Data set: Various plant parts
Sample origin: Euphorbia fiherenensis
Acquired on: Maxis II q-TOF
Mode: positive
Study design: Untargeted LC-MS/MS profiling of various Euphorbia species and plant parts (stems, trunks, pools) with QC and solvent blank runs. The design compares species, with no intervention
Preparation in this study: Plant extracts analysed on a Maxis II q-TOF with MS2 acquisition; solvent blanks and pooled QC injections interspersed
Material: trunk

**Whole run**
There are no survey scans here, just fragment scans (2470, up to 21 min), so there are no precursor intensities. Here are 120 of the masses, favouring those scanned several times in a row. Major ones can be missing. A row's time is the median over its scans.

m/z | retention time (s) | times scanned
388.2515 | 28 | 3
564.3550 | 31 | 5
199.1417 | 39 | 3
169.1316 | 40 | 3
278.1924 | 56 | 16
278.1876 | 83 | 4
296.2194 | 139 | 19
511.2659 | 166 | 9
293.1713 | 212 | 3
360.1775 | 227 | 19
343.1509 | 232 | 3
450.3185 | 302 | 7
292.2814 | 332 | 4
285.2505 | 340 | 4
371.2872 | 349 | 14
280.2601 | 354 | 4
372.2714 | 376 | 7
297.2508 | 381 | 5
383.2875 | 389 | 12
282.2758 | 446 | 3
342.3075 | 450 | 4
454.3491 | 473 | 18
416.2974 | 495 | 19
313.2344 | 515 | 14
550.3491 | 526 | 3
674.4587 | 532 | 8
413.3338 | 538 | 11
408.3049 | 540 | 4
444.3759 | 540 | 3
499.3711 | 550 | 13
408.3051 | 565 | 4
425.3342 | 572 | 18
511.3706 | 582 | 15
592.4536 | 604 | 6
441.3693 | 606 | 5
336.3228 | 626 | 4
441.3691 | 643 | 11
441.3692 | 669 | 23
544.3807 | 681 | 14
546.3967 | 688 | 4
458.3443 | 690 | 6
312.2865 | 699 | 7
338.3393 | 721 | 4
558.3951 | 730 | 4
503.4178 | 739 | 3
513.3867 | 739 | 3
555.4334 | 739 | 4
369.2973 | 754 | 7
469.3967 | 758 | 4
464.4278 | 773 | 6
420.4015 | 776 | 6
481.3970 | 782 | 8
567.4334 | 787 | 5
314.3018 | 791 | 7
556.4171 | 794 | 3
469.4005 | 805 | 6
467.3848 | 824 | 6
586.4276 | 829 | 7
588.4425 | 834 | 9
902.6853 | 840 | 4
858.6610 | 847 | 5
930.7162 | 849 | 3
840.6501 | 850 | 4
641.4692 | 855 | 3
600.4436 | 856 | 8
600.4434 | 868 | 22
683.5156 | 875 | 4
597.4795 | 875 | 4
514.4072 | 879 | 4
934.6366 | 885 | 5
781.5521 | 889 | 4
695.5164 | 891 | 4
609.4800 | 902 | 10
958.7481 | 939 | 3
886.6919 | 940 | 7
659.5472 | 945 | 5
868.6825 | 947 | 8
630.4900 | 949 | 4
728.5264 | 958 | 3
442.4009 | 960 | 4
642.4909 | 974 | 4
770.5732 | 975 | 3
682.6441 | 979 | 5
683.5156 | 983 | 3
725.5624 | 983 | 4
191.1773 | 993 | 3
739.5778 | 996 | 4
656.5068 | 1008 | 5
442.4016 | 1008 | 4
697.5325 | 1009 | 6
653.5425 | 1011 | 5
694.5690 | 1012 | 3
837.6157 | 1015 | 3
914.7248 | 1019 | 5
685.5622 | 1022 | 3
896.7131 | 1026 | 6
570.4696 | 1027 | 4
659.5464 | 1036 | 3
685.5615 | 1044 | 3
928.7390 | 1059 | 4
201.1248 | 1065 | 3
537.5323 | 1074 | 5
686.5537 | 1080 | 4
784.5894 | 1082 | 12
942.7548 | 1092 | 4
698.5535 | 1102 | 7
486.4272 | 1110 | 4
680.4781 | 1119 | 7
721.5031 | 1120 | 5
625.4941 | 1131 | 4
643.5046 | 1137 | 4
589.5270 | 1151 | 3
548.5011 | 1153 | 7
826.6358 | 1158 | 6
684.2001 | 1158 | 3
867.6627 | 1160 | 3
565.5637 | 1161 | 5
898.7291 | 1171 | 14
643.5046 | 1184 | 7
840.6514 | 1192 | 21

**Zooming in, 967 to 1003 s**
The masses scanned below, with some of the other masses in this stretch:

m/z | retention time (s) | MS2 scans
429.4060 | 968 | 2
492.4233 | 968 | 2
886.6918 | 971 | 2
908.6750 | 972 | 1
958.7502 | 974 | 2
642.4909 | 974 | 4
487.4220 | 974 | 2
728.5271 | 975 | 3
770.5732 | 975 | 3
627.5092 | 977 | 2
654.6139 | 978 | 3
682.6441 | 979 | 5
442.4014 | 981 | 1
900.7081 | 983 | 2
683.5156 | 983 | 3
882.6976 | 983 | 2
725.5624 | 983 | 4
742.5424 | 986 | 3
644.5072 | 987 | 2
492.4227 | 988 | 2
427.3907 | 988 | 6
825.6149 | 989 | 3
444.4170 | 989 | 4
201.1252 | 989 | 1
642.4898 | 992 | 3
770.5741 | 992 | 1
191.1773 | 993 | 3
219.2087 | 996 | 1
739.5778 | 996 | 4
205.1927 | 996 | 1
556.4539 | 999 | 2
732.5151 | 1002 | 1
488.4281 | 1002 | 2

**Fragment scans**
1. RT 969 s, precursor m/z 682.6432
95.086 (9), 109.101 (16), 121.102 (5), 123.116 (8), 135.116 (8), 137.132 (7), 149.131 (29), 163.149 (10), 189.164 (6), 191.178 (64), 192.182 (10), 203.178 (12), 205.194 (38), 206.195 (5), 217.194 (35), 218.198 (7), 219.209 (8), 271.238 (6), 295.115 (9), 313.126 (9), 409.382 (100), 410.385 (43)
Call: Ion formula probably C46H84NO2+. A better scan would help confirm this. Confidence 0.60.
Assigned peaks: 95.086 C7H11+ | 109.101 C8H13+ | 121.102 C9H13+ | 123.116 C9H15+ | 135.116 C10H15+ | 137.132 C10H17+ | 149.131 C11H17+ | 163.149 C12H19+ | 189.164 C14H21+ | 191.178 C14H23+ | 203.178 C15H23+ | 205.194 C15H25+ | 217.194 C16H25+ | 219.209 C16H27+ | 409.382 C30H49+

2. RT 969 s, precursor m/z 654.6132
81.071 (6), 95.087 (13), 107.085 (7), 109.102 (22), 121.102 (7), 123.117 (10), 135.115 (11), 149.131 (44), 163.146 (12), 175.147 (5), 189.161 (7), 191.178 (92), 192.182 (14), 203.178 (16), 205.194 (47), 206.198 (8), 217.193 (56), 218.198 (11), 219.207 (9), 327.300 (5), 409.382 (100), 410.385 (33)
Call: Formula candidates: C39H80N3O4+, score 0.54. If C39H80N3O4+: assigned product ions: 409.382 C25H49N2O2+, 219.207 C11H27N2O2+, 205.194 C15H25+, 203.178 C15H23+, 191.178 C14H23+, 175.147 C13H19+, 163.146 C12H19+, 149.131 C11H17+, 135.115 C10H15+, 123.117 C9H15+, 121.102 C9H13+, 109.102 C8H13+, 107.085 C8H11+, 95.087 C7H11+, 81.071 C6H9+. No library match.

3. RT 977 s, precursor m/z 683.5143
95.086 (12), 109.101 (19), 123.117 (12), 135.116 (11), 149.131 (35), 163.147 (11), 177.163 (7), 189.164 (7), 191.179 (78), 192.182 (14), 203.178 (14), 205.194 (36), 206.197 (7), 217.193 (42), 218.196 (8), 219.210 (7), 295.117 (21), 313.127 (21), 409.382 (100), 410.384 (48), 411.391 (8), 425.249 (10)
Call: Ion formula probably C38H71N2O8+. Another ion of the same compound would help confirm this. Confidence 0.53.
Assigned peaks: 95.086 C7H11+ | 109.101 C8H13+ | 123.117 C9H15+ | 135.116 C10H15+ | 149.131 C11H17+ | 163.147 C12H19+ | 177.163 C13H21+ | 189.164 C14H21+ | 191.179 C14H23+ | 203.178 C15H23+ | 205.194 C15H25+ | 217.193 C16H25+ | 219.210 C16H27+ | 295.117 C15H19O6+ | 313.127 C15H21O7+ | 409.382 C25H49N2O2+ | 411.391 C25H51N2O2+ | 425.249 C23H37O7+

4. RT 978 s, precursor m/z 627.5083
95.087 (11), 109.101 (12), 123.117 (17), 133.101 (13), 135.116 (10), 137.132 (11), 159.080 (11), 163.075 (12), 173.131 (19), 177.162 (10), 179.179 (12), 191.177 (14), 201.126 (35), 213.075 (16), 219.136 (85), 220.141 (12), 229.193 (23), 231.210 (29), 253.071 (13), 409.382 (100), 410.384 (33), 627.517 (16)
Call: Low-mass fragments fit 95.087 C7H11+. Formula candidates: C39H67N2O4+, score 0.09. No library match.

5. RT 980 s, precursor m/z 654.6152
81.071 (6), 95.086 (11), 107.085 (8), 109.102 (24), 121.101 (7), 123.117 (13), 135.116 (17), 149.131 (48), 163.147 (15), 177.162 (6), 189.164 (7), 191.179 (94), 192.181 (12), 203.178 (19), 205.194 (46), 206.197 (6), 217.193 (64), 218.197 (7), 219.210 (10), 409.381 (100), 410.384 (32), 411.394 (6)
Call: Level 4: C44H76O2 | [M+NH4]+.
Assigned peaks: 81.071 C6H9+ | 95.086 C7H11+ | 107.085 C8H11+ | 109.102 C8H13+ | 121.101 C9H13+ | 123.117 C9H15+ | 135.116 C10H15+ | 149.131 C11H17+ | 163.147 C12H19+ | 177.162 C13H21+ | 189.164 C14H21+ | 191.179 C14H23+ | 203.178 C15H23+ | 205.194 C15H25+ | 217.193 C16H25+ | 219.210 C16H27+ | 409.381 C30H49+ | 411.394 C30H51+

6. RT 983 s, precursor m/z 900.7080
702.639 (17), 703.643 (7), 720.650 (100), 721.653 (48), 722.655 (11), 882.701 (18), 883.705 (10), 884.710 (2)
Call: Mass differences fit H2O to 882.701, C6H12O6 to 720.650. Formula: undetermined. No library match.

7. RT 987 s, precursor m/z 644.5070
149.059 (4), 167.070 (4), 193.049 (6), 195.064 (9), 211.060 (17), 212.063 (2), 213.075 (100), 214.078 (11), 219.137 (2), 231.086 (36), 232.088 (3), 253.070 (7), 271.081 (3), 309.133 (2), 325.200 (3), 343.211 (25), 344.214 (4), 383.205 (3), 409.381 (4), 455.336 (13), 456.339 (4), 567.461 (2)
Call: Ion C36H70NO8+, likely [M+NH4]+ of C36H66O8; structure open. Confidence 0.72.
Assigned peaks: 149.059 C9H9O2+ | 193.049 C10H9O4+ | 195.064 C10H11O4+ | 211.060 C10H11O5+ | 213.075 C10H13O5+ | 231.086 C10H15O6+ | 253.070 C12H13O6+ | 343.211 C18H31O6+ | 455.336 C26H47O6+ (loss of C10H23NO2)

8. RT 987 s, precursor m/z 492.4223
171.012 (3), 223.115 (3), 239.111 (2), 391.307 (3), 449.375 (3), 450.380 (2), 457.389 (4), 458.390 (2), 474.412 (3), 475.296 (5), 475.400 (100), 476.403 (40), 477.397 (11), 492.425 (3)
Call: Formula candidates: C27H58NO6+, score 0.60; C31H58NOS+, score 0.11. If right, neutral C27H57NO6, [M+H]+. If C27H58NO6+: fragments: 475.400 C27H55O6+, 457.389 C27H53O5+. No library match.

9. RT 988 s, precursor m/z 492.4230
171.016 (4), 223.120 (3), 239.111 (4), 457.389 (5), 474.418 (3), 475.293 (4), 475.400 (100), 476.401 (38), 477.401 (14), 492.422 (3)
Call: Mass differences fit NH3 to 475.400. Formula candidates: C27H58NO6+, score 0.45. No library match.

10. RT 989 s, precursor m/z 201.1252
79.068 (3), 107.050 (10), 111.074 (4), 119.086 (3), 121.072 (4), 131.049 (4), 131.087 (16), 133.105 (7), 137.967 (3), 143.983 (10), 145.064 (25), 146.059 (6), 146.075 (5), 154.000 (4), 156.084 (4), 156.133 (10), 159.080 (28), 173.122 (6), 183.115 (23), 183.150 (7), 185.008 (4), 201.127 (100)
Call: Mass differences fit H2O to 183.115, C4H8 to 145.064. Formula candidates: C14H17O+, score 0.67. If C14H17O+: assigned ions: 183.115 C14H15+, 159.080 C11H11O+, 145.064 C10H9O+, 131.049 C9H7O+, 119.086 C9H11+, 107.050 C7H7O+. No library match.

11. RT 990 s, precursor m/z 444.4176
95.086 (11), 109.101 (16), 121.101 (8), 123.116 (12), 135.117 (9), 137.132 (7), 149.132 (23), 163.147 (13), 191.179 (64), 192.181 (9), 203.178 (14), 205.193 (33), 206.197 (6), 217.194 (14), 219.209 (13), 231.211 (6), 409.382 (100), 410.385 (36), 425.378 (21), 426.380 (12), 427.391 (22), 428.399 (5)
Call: Ion C30H54NO+, likely [M+NH4]+ of C30H50O; structure open. Confidence 0.74.
Ranked candidates for C30H50O [M+NH4]+: beta-amyrin, CC1(C)CCC2(C)CCC3(C)C(=CCC4C5(C)CCC(O)C(C)(C)C5CCC43C)C2C1 (22%) | CC(C)C1=C2CCC3(C)C(CCC4C5(C)CCC(O)C(C)(C)C5CCC43C)C2(C)CC1 (4%) | not listed (74%)
Assigned peaks: 95.086 C7H11+ | 109.101 C8H13+ | 121.101 C9H13+ | 123.116 C9H15+ | 135.117 C10H15+ | 137.132 C10H17+ | 149.132 C11H17+ | 163.147 C12H19+ | 191.179 C14H23+ | 203.178 C15H23+ | 205.193 C15H25+ | 217.194 C16H25+ | 219.209 C16H27+ | 231.211 C17H27+ | 409.382 C30H49+ (loss of H2O + NH3) | 427.391 C30H51O+ (loss of NH3)

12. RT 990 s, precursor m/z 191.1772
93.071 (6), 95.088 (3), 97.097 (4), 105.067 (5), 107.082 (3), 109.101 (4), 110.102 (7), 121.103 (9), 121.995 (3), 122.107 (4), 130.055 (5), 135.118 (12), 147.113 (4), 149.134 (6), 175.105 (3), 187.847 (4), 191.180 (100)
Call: Composition C14H23+; not identified further. A better scan would help confirm this.

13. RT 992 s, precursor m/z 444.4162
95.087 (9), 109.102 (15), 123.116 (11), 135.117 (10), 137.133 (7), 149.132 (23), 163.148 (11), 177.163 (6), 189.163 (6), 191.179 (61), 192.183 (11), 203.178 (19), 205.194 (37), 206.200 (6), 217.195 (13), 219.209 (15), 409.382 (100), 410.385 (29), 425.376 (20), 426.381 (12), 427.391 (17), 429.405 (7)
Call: Ion C30H54NO+, likely [M+NH4]+ of C30H50O; structure open. Confidence 0.74.
Ranked candidates for C30H50O [M+NH4]+: beta-amyrin, CC1(C)CCC2(C)CCC3(C)C(=CCC4C5(C)CCC(O)C(C)(C)C5CCC43C)C2C1 (22%) | CC(C)C1=C2CCC3(C)C(CCC4C5(C)CCC(O)C(C)(C)C5CCC43C)C2(C)CC1 (4%) | not listed (74%)
Assigned peaks: 95.087 C7H11+ | 109.102 C8H13+ | 123.116 C9H15+ | 135.117 C10H15+ | 137.133 C10H17+ | 149.132 C11H17+ | 163.148 C12H19+ | 177.163 C13H21+ | 189.163 C14H21+ | 191.179 C14H23+ | 203.178 C15H23+ | 205.194 C15H25+ | 217.195 C16H25+ | 219.209 C16H27+ | 409.382 C30H49+ (loss of H2O + NH3) | 427.391 C30H51O+ (loss of NH3)

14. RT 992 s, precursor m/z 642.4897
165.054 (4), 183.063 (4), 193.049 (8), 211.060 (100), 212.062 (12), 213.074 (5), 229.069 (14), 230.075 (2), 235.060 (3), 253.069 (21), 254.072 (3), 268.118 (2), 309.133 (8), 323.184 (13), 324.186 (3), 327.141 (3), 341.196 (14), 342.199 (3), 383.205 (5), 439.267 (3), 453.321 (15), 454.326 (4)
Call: Ion C36H68NO8+, likely [M+NH4]+ of C36H64O8; structure open. Confidence 0.89.
Assigned peaks: 165.054 C9H9O3+ | 193.049 C10H9O4+ | 211.060 C10H11O5+ | 213.074 C10H13O5+ | 229.069 C10H13O6+ | 253.069 C12H13O6+ | 309.133 C16H21O6+ | 323.184 C18H27O5+ | 341.196 C18H29O6+ | 453.321 C26H45O6+ (loss of C10H23NO2)

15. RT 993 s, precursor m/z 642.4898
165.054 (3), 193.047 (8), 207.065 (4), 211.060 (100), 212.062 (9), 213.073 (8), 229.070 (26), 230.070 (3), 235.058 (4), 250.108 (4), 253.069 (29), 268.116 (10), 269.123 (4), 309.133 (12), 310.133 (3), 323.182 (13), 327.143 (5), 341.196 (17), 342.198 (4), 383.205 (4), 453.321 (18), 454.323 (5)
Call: Ion C36H68NO8+, likely [M+NH4]+ of C36H64O8; structure open. Confidence 0.89.
Assigned peaks: 193.047 C10H9O4+ | 211.060 C10H11O5+ | 213.073 C10H13O5+ | 229.070 C10H13O6+ | 253.069 C12H13O6+ | 268.116 C13H18NO5+ | 269.123 C10H21O8+ | 309.133 C16H21O6+ | 327.143 C16H23O7+ | 341.196 C18H29O6+ | 453.321 C26H45O6+ (loss of C10H23NO2)

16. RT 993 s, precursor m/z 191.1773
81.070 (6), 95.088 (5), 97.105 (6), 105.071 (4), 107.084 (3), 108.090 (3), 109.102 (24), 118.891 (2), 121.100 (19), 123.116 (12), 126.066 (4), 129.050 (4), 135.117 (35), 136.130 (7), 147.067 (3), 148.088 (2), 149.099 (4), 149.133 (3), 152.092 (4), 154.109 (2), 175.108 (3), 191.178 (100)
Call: Ion formula probably C14H23+. A better scan would help confirm this. Confidence 0.82.
Assigned peaks: 81.070 C6H9+ (loss of C8H14) | 105.071 C8H9+ (loss of C6H14) | 107.084 C8H11+ (loss of C6H12) | 109.102 C8H13+ (loss of C6H10) | 121.100 C9H13+ (loss of C5H10) | 123.116 C9H15+ (loss of C5H8) | 135.117 C10H15+ (loss of C4H8) | 149.133 C11H17+ (loss of C3H6) | 191.178 precursor

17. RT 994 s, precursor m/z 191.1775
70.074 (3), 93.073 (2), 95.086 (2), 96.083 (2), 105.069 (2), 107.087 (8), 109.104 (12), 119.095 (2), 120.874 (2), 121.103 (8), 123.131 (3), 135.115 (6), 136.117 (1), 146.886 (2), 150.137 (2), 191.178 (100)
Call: Composition C14H23+; not identified further. A better scan would help confirm this.

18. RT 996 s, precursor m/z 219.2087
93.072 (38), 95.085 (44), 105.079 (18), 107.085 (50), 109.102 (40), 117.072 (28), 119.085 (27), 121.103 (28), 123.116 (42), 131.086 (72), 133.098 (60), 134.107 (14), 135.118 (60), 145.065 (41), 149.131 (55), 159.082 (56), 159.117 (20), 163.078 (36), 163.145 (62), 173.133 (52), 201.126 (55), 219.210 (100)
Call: Composition C16H27+; not identified further. A better scan would help confirm this. Some main peaks are unassigned, so the spectrum may be mixed.

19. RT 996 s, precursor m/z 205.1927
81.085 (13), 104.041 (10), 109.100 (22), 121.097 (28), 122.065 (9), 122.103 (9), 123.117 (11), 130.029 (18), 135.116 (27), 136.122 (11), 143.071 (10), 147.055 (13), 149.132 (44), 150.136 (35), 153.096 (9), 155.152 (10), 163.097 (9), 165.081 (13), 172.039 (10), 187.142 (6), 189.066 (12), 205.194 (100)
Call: Ion formula probably C15H25+. A better scan would help confirm this.

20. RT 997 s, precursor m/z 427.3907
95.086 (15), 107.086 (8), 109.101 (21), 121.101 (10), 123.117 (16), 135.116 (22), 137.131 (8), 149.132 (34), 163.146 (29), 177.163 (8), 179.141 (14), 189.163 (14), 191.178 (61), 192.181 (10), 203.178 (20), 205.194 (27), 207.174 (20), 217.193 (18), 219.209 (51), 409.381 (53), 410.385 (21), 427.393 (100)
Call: Ion C30H51O+, likely [M+H]+ of C30H50O; structure open. Confidence 0.80. Class: Prenol lipids.
Assigned peaks: 95.086 C7H11+ | 107.086 C8H11+ | 109.101 C8H13+ | 121.101 C9H13+ | 123.117 C9H15+ | 135.116 C10H15+ | 137.131 C10H17+ | 149.132 C11H17+ | 163.146 C12H19+ | 177.163 C13H21+ | 179.141 C12H19O+ | 189.163 C14H21+ | 191.178 C14H23+ | 203.178 C15H23+ | 205.194 C15H25+ | 207.174 C14H23O+ | 217.193 C16H25+ | 219.209 C16H27+ | 409.381 C30H49+ (loss of H2O) | 427.393 precursor

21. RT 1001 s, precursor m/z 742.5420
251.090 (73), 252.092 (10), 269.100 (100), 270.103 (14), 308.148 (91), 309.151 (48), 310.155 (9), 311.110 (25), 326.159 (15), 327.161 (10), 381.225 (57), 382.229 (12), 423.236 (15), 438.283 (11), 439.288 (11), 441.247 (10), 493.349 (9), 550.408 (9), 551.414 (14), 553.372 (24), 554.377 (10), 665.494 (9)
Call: Formula candidates: C41H77NO8P+, score 0.12. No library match.

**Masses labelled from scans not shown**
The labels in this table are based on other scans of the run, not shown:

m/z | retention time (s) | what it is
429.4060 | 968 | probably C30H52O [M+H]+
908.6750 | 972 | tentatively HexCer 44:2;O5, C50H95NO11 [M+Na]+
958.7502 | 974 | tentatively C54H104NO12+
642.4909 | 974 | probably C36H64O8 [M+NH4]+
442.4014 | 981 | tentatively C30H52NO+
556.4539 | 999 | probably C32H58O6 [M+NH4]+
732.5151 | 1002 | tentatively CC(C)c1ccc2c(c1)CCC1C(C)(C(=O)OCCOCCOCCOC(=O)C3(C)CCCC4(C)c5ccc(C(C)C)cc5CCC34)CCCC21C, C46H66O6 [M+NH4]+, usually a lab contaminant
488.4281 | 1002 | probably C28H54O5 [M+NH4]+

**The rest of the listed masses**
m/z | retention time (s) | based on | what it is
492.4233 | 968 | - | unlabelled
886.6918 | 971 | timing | probably [M+H]+ of the molecule that gives 908.6750 (tentatively HexCer 44:2;O5)
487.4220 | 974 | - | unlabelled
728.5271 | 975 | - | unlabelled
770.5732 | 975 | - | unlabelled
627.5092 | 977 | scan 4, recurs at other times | unlabelled (perhaps background, or a peak's tail)
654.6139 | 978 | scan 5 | probably C44H76O2 [M+NH4]+
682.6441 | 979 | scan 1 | tentatively C46H84NO2+
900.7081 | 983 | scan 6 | unlabelled
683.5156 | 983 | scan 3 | tentatively C38H71N2O8+
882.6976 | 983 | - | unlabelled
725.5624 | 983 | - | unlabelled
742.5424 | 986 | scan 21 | unlabelled
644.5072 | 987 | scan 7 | probably C36H66O8 [M+NH4]+
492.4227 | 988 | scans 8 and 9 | unlabelled
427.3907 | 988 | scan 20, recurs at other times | probably C30H50O [M+H]+ (perhaps background, or a peak's tail)
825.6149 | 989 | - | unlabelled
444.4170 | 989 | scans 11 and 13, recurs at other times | probably C30H50O [M+NH4]+ (perhaps background, or a peak's tail)
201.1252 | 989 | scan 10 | unlabelled
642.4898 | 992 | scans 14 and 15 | probably C36H64O8 [M+NH4]+
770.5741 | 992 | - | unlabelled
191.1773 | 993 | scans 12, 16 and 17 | probably C14H23+
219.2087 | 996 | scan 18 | probably C16H27+ (the spectrum may be mixed)
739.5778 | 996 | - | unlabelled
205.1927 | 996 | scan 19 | tentatively C15H25+

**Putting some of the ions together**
- At 972 s, 2 masses probably come from one molecule, tentatively HexCer 44:2;O5 (C50H95NO11): 908.6750 [M+Na]+ and 886.6918 [M+H]+.